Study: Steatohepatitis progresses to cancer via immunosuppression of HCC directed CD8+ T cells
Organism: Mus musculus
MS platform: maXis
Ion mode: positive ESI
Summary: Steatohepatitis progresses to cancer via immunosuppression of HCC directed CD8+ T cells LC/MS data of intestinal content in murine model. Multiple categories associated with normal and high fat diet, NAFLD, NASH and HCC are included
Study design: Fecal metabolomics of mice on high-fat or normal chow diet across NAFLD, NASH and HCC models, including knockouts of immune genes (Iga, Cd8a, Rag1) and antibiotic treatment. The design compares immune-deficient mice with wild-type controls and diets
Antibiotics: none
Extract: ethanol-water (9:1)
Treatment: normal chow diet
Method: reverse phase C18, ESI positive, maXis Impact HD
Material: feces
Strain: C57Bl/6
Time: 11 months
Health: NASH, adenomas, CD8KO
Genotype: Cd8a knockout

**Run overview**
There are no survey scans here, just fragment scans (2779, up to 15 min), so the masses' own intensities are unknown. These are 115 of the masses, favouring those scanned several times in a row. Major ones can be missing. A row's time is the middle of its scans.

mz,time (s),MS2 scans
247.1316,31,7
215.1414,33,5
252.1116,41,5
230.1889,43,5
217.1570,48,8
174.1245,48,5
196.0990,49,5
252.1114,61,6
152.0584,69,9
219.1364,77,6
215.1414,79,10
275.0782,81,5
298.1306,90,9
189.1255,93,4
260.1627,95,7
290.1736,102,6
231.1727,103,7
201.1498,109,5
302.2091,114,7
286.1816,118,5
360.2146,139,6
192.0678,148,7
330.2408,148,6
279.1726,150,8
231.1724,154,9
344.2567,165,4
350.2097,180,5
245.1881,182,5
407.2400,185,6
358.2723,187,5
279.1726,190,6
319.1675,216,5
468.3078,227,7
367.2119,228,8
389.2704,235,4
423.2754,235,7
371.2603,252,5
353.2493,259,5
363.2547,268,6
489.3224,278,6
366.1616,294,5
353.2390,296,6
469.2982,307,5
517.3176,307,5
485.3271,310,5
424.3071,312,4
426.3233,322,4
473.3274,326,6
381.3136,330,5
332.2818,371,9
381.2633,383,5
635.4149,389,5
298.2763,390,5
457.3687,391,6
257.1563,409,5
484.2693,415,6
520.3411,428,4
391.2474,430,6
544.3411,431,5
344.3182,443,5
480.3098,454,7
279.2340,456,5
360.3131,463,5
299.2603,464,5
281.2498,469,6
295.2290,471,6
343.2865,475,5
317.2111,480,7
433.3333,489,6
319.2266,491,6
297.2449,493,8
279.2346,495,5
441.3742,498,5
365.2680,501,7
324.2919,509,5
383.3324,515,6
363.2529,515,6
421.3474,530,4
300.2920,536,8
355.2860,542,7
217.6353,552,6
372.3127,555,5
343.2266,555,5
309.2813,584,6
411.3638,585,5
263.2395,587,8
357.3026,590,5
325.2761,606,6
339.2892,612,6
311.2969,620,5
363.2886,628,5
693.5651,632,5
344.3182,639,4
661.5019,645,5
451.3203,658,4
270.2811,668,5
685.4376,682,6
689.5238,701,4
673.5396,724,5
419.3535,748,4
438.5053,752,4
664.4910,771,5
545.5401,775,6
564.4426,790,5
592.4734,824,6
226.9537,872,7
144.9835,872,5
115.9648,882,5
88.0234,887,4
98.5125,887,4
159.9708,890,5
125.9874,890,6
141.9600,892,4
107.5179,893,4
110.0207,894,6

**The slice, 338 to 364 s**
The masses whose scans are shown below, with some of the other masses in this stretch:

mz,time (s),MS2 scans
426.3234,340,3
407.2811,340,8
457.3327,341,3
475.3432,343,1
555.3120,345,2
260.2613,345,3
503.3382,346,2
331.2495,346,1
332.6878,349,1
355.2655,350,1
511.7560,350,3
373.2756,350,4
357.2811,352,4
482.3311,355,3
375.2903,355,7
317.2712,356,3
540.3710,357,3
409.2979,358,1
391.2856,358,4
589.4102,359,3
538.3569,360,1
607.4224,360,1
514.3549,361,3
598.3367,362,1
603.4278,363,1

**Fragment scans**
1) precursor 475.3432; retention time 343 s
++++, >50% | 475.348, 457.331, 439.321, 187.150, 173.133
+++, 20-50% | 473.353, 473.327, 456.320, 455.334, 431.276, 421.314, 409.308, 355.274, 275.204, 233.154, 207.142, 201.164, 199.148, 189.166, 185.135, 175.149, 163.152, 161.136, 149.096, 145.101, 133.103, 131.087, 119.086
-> Ion formula C29H47O5+; adduct and structure open. (p = 1.00).
Peak assignments:
  119.086 = C9H11+
  131.087 = C10H11+
  133.103 = C10H13+
  145.101 = C11H13+
  173.133 = C13H17+
  175.149 = C13H19+
  187.150 = C14H19+
  189.166 = C14H21+
  199.148 = C15H19+
  201.164 = C15H21+
  233.154 = C15H21O2+
  275.204 = C18H27O2+
  421.314 = C29H41O2+ loss of 3 H2O
  439.321 = C29H43O3+ loss of 2 H2O
  457.331 = C29H45O4+ loss of H2O
  475.348 = C29H47O5+ (precursor)

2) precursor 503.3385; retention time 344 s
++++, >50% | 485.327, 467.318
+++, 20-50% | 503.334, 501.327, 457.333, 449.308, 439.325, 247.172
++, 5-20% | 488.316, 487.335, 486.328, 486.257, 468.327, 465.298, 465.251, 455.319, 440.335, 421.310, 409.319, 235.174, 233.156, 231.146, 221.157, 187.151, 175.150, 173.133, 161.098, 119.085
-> Ion C30H47O6+, likely [M+H]+ of C30H46O6; structure open. (p = 0.85).
Peak assignments:
  119.085 = C9H11+
  161.098 = C11H13O+
  173.133 = C13H17+
  175.150 = C13H19+
  233.156 = C15H21O2+
  247.172 = C16H23O2+
  421.310 = C29H41O2+
  439.325 = C29H43O3+ loss of CH2O2 + H2O
  449.308 = C30H41O3+ loss of 3 H2O
  455.319 = C29H43O4+ loss of CH4O2
  457.333 = C29H45O4+ loss of CH2O2
  467.318 = C30H43O4+ loss of 2 H2O
  485.327 = C30H45O5+ loss of H2O
  503.334 = C30H47O6+ (precursor)
Chance of each structure for C30H46O6 [M+H]+:
  Medicagenic acid, CC1(C)CCC2(C(=O)O)CCC3(C)C(=CCC4C5(C)CC(O)C(O)C(C)(C(=O)O)C5CCC43C)C2C1 (17%)
  Esculentic acid (Phytolacca), CC1(C(=O)O)CCC2(C(=O)O)CCC3(C)C(=CCC4C5(C)CCC(O)C(C)(CO)C5CCC43C)C2C1 (4%)
  not listed (79%)

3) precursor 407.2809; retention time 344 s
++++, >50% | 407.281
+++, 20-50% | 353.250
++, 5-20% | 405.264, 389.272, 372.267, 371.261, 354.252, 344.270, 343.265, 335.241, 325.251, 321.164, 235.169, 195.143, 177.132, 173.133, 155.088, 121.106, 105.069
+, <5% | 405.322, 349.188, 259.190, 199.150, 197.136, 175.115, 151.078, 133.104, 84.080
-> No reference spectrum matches. Formula: undetermined. Neutral losses: H2O to 389.272, 2 H2O to 371.261, 3 H2O to 353.250, CH2O2 + H2O to 343.265.

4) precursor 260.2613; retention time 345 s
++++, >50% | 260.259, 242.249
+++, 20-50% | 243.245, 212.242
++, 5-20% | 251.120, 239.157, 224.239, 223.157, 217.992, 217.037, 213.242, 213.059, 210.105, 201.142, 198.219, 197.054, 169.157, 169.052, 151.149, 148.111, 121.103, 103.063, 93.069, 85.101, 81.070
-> Tentative composition C15H34NO2+. A better scan would help confirm this.

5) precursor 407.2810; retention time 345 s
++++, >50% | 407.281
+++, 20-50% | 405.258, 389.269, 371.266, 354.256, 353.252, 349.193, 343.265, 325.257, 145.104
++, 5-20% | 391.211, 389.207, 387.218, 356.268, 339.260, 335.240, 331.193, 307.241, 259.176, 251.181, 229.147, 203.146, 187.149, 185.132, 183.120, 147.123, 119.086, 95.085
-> Ion formula C24H39O5+; adduct and structure open.

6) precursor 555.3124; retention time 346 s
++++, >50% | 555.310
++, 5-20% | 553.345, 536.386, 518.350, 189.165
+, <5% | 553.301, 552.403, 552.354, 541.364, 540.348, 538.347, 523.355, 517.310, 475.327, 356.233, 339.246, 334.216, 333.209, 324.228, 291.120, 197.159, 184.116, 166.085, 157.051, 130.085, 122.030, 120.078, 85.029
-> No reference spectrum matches. Formula: undetermined. By mass alone: 85.029 C4H5O2+.

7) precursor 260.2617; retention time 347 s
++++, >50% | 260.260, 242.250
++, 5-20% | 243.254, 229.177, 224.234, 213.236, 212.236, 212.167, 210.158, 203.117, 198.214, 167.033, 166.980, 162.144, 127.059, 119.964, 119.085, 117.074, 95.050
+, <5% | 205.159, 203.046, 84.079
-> Tentative composition C15H34NO2+. A better scan would help confirm this.

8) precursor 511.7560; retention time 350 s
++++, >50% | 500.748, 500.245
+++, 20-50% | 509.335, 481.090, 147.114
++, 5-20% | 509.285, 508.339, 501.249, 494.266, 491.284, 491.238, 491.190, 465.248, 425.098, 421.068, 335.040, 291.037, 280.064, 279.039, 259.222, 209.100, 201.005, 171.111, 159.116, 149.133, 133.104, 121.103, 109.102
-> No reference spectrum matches. Formula: undetermined. By mass alone: 149.133 C11H17+, 121.103 C9H13+, 109.102 C8H13+.

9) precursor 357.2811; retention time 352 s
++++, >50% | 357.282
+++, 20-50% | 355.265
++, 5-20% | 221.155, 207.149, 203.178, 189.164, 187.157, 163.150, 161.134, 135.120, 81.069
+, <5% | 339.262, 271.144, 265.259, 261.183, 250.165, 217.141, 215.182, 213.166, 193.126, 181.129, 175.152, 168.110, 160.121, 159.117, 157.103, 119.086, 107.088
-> Ion formula C24H37O2+; adduct and structure open.

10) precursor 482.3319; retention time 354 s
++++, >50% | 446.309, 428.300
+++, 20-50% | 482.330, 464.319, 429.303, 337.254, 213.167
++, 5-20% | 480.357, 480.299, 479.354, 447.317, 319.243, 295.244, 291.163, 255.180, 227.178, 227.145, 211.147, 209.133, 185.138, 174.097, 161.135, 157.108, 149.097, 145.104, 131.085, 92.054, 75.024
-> [M+H]+ of C27H47NO4S; a weak lead is CSCCNC(=O)CCC(C)C1CCC2C3C(O)CC4CC(O)CCC4(C)C3CC(O)C12C or something close to it. (p = 0.52). Class: Steroids and steroid derivatives.
Peak assignments:
  92.054 = C3H10NS+
  145.104 = C8H17S+
  149.097 = C10H13O+
  185.138 = C11H21S+
  209.133 = C16H17+
  213.167 = C13H25S+
  227.145 = C16H19O+
  255.180 = C15H27OS+
  319.243 = C24H31+
  337.254 = C24H33O+
  428.300 = C27H42NOS+ loss of 3 H2O
  446.309 = C27H44NO2S+ loss of 2 H2O
  464.319 = C27H46NO3S+ loss of H2O
  482.330 = C27H48NO4S+ (precursor)
Chance of each structure for C27H47NO4S [M+H]+:
  CSCCNC(=O)CCC(C)C1CCC2C3C(O)CC4CC(O)CCC4(C)C3CC(O)C12C (41%)
  CSCCNC(=O)CCC(C)C1CCC2C3C(O)C(O)C4CC(O)CCC4(C)C3CCC12C (12%)
  not listed (47%)

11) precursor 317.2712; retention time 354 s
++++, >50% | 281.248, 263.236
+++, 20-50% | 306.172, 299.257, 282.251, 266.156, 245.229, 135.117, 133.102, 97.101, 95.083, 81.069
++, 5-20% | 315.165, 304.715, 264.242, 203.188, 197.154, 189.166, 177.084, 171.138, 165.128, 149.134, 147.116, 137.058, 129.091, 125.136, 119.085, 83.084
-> Tentative composition C18H37O4+.

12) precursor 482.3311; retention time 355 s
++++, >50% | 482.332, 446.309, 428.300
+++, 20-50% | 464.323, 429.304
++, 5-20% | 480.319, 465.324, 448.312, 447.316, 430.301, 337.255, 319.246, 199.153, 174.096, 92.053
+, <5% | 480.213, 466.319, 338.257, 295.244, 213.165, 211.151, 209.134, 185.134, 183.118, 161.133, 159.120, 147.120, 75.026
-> [M+H]+ of C27H47NO4S; a weak lead is CSCCNC(=O)CCC(C)C1CCC2C3C(O)CC4CC(O)CCC4(C)C3CC(O)C12C or something close to it. (p = 0.52). Class: Steroids and steroid derivatives.
Peak assignments:
  75.026 = C3H7S+
  92.053 = C3H10NS+
  174.096 = C8H16NOS+
  199.153 = C12H23S+
  209.134 = C16H17+
  213.165 = C16H21+
  337.255 = C24H33O+
  428.300 = C27H42NOS+ loss of 3 H2O
  430.301 = C23H44NO4S+ loss of C4H4
  446.309 = C27H44NO2S+ loss of 2 H2O
  464.323 = C27H46NO3S+ loss of H2O
  482.332 = C27H48NO4S+ (precursor)
Chance of each structure for C27H47NO4S [M+H]+:
  CSCCNC(=O)CCC(C)C1CCC2C3C(O)CC4CC(O)CCC4(C)C3CC(O)C12C (41%)
  CSCCNC(=O)CCC(C)C1CCC2C3C(O)C(O)C4CC(O)CCC4(C)C3CCC12C (12%)
  not listed (47%)

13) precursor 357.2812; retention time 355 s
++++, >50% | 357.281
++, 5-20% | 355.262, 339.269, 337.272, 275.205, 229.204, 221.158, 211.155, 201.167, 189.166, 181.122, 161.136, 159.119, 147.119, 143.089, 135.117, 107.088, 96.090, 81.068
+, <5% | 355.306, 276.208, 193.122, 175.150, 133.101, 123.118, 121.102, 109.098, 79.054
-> Ion formula C24H37O2+; adduct and structure open.

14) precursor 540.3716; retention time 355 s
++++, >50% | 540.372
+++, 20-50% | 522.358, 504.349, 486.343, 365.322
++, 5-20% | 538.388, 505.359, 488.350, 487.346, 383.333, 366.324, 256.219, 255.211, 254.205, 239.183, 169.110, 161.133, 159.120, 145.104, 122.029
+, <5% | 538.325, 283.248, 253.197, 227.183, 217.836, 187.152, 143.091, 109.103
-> Tentative composition C33H50NO5+. A better scan would help confirm this. (p = 0.78).
Peak assignments:
  109.103 = C8H13+
  161.133 = C12H17+
  253.197 = C19H25+
  255.211 = C19H27+
  365.322 = C27H41+
  383.333 = C27H43O+
  486.343 = C33H44NO2+ loss of 3 H2O
  504.349 = C33H46NO3+ loss of 2 H2O
  522.358 = C33H48NO4+ loss of H2O
  540.372 = C33H50NO5+ (precursor)

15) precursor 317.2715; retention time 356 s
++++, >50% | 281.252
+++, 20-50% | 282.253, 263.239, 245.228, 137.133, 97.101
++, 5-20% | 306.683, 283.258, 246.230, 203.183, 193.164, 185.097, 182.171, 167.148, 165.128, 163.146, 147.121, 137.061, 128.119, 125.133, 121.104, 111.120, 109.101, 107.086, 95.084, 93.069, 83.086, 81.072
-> Ion formula C18H37O4+; adduct and structure open. A better scan would help confirm this.

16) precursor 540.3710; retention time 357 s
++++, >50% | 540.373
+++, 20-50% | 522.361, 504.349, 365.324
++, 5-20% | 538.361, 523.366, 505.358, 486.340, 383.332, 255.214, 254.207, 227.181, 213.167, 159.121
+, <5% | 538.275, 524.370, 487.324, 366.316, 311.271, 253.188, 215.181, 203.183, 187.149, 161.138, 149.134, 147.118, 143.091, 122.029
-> Tentative composition C33H50NO5+. (p = 0.80).
Peak assignments:
  147.118 = C11H15+
  149.134 = C11H17+
  187.149 = C14H19+
  215.181 = C16H23+
  227.181 = C17H23+
  255.214 = C19H27+
  365.324 = C27H41+
  366.316 = C26H40N+
  383.332 = C27H43O+
  486.340 = C33H44NO2+ loss of 3 H2O
  487.324 = C33H43O3+ loss of 2 H2O + NH3
  504.349 = C33H46NO3+ loss of 2 H2O
  522.361 = C33H48NO4+ loss of H2O
  540.373 = C33H50NO5+ (precursor)

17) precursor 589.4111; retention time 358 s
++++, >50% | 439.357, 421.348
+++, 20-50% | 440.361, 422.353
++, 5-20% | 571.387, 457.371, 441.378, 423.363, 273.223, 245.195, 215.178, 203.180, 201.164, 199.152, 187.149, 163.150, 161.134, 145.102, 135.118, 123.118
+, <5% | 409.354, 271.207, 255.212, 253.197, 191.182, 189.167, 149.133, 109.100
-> Ion C35H57O7+, likely [M+H]+ of C35H56O7; structure open. (p = 0.73).
Peak assignments:
  123.118 = C9H15+
  135.118 = C10H15+
  145.102 = C11H13+
  149.133 = C11H17+
  161.134 = C12H17+
  163.150 = C12H19+
  187.149 = C14H19+
  191.182 = C14H23+
  201.164 = C15H21+
  203.180 = C15H23+
  253.197 = C19H25+
  255.212 = C19H27+
  271.207 = C19H27O+
  273.223 = C19H29O+
  421.348 = C30H45O+
  423.363 = C30H47O+
  439.357 = C30H47O2+
  441.378 = C30H49O2+
  457.371 = C30H49O3+

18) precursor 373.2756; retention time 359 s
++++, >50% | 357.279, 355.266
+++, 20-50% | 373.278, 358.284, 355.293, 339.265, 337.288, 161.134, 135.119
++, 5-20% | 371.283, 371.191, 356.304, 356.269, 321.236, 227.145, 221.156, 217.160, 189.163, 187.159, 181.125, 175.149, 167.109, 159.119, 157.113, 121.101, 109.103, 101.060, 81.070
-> Ion formula C24H37O3+; adduct and structure open.

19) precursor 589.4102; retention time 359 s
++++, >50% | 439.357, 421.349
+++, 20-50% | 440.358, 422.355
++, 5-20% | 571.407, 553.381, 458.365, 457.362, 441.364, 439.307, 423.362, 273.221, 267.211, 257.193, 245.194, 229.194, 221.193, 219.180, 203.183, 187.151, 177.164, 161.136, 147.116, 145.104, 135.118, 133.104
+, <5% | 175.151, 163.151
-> Ion C35H57O7+, likely [M+H]+ of C35H56O7; structure open. (p = 0.73).
Peak assignments:
  135.118 = C10H15+
  177.164 = C13H21+
  187.151 = C14H19+
  257.193 = C18H25O+
  267.211 = C20H27+
  273.221 = C19H29O+
  421.349 = C30H45O+
  439.307 = C25H43O6+
  439.357 = C30H47O2+
  571.407 = C35H55O6+ loss of H2O

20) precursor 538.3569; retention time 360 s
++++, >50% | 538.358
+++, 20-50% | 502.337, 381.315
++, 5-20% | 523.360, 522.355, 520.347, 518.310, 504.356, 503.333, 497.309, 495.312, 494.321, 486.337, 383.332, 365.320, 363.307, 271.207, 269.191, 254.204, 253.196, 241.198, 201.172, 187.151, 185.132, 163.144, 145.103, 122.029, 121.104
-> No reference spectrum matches. Formula: undetermined. Neutral losses: H2O to 520.347, 2 H2O to 502.337. By mass alone: 163.144 C7H19N2O2+, 145.103 C11H13+.

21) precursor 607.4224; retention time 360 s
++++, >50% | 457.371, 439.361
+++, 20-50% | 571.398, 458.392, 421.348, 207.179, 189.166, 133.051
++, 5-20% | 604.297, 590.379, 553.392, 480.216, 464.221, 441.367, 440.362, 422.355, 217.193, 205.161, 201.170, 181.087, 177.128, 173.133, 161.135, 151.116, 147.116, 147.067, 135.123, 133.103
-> Ion formula C35H59O8+; adduct and structure open. (p = 0.91). Class: Prenol lipids.
Peak assignments:
  133.051 = C5H9O4+
  133.103 = C10H13+
  147.067 = C6H11O4+
  173.133 = C13H17+
  177.128 = C12H17O+
  181.087 = C10H13O3+
  205.161 = C14H21O+
  439.361 = C30H47O2+
  457.371 = C30H49O3+
  553.392 = C35H53O5+ loss of 3 H2O
  571.398 = C35H55O6+ loss of 2 H2O

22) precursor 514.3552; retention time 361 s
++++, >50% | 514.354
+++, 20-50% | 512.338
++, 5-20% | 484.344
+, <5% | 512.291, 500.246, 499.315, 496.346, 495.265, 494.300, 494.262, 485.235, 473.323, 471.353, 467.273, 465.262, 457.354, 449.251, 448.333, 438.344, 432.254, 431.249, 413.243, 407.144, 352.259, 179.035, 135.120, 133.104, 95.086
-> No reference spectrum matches. Tentative formulas, best first: C31H48NO5+ 0.61. Under C31H48NO5+: peaks explained: 496.346 C31H46NO4+, 484.344 C30H46NO4+, 471.353 C30H47O4+, 179.035 C9H7O4+, 95.086 C7H11+. Neutral losses: H2O to 496.346, CH2O to 484.344, HNCO to 471.353.

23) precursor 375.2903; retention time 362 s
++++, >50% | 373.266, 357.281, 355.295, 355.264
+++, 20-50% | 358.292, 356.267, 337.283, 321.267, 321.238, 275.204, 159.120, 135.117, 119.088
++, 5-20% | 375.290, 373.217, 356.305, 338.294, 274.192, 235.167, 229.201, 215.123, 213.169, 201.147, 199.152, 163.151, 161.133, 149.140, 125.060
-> Ion formula C24H39O3+; adduct and structure open. Some main peaks are unassigned, so the spectrum may be mixed.

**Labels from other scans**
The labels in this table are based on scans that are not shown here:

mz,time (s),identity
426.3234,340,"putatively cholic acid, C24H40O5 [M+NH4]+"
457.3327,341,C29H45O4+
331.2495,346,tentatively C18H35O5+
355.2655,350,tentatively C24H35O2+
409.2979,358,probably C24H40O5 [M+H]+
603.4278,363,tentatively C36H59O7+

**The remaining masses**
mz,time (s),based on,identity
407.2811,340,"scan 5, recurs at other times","probably C24H39O5+ (perhaps background, or a peak's tail)"
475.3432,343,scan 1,C29H47O5+
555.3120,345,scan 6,unassigned
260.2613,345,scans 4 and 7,tentatively C15H34NO2+
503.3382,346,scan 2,probably C30H46O6 [M+H]+
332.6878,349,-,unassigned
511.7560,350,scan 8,unassigned
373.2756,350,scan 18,probably C24H37O3+
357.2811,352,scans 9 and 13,probably C24H37O2+
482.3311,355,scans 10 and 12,"tentatively CSCCNC(=O)CCC(C)C1CCC2C3C(O)CC4CC(O)CCC4(C)C3CC(O)C12C or an isomer, C27H47NO4S [M+H]+"
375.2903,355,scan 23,probably C24H39O3+ (the spectrum may be mixed)
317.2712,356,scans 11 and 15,tentatively C18H37O4+
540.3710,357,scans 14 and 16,tentatively C33H50NO5+
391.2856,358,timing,probably [M+H-H2O]+ of the molecule that gives 409.2979 (C24H40O5)
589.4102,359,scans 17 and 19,probably C35H56O7 [M+H]+
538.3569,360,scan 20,unassigned
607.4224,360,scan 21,C35H59O8+
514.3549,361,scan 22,unassigned
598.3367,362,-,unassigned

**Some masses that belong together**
- At 358 s, 2 masses probably come from one molecule, C24H40O5: 409.2979 [M+H]+ and 391.2856 [M+H-H2O]+.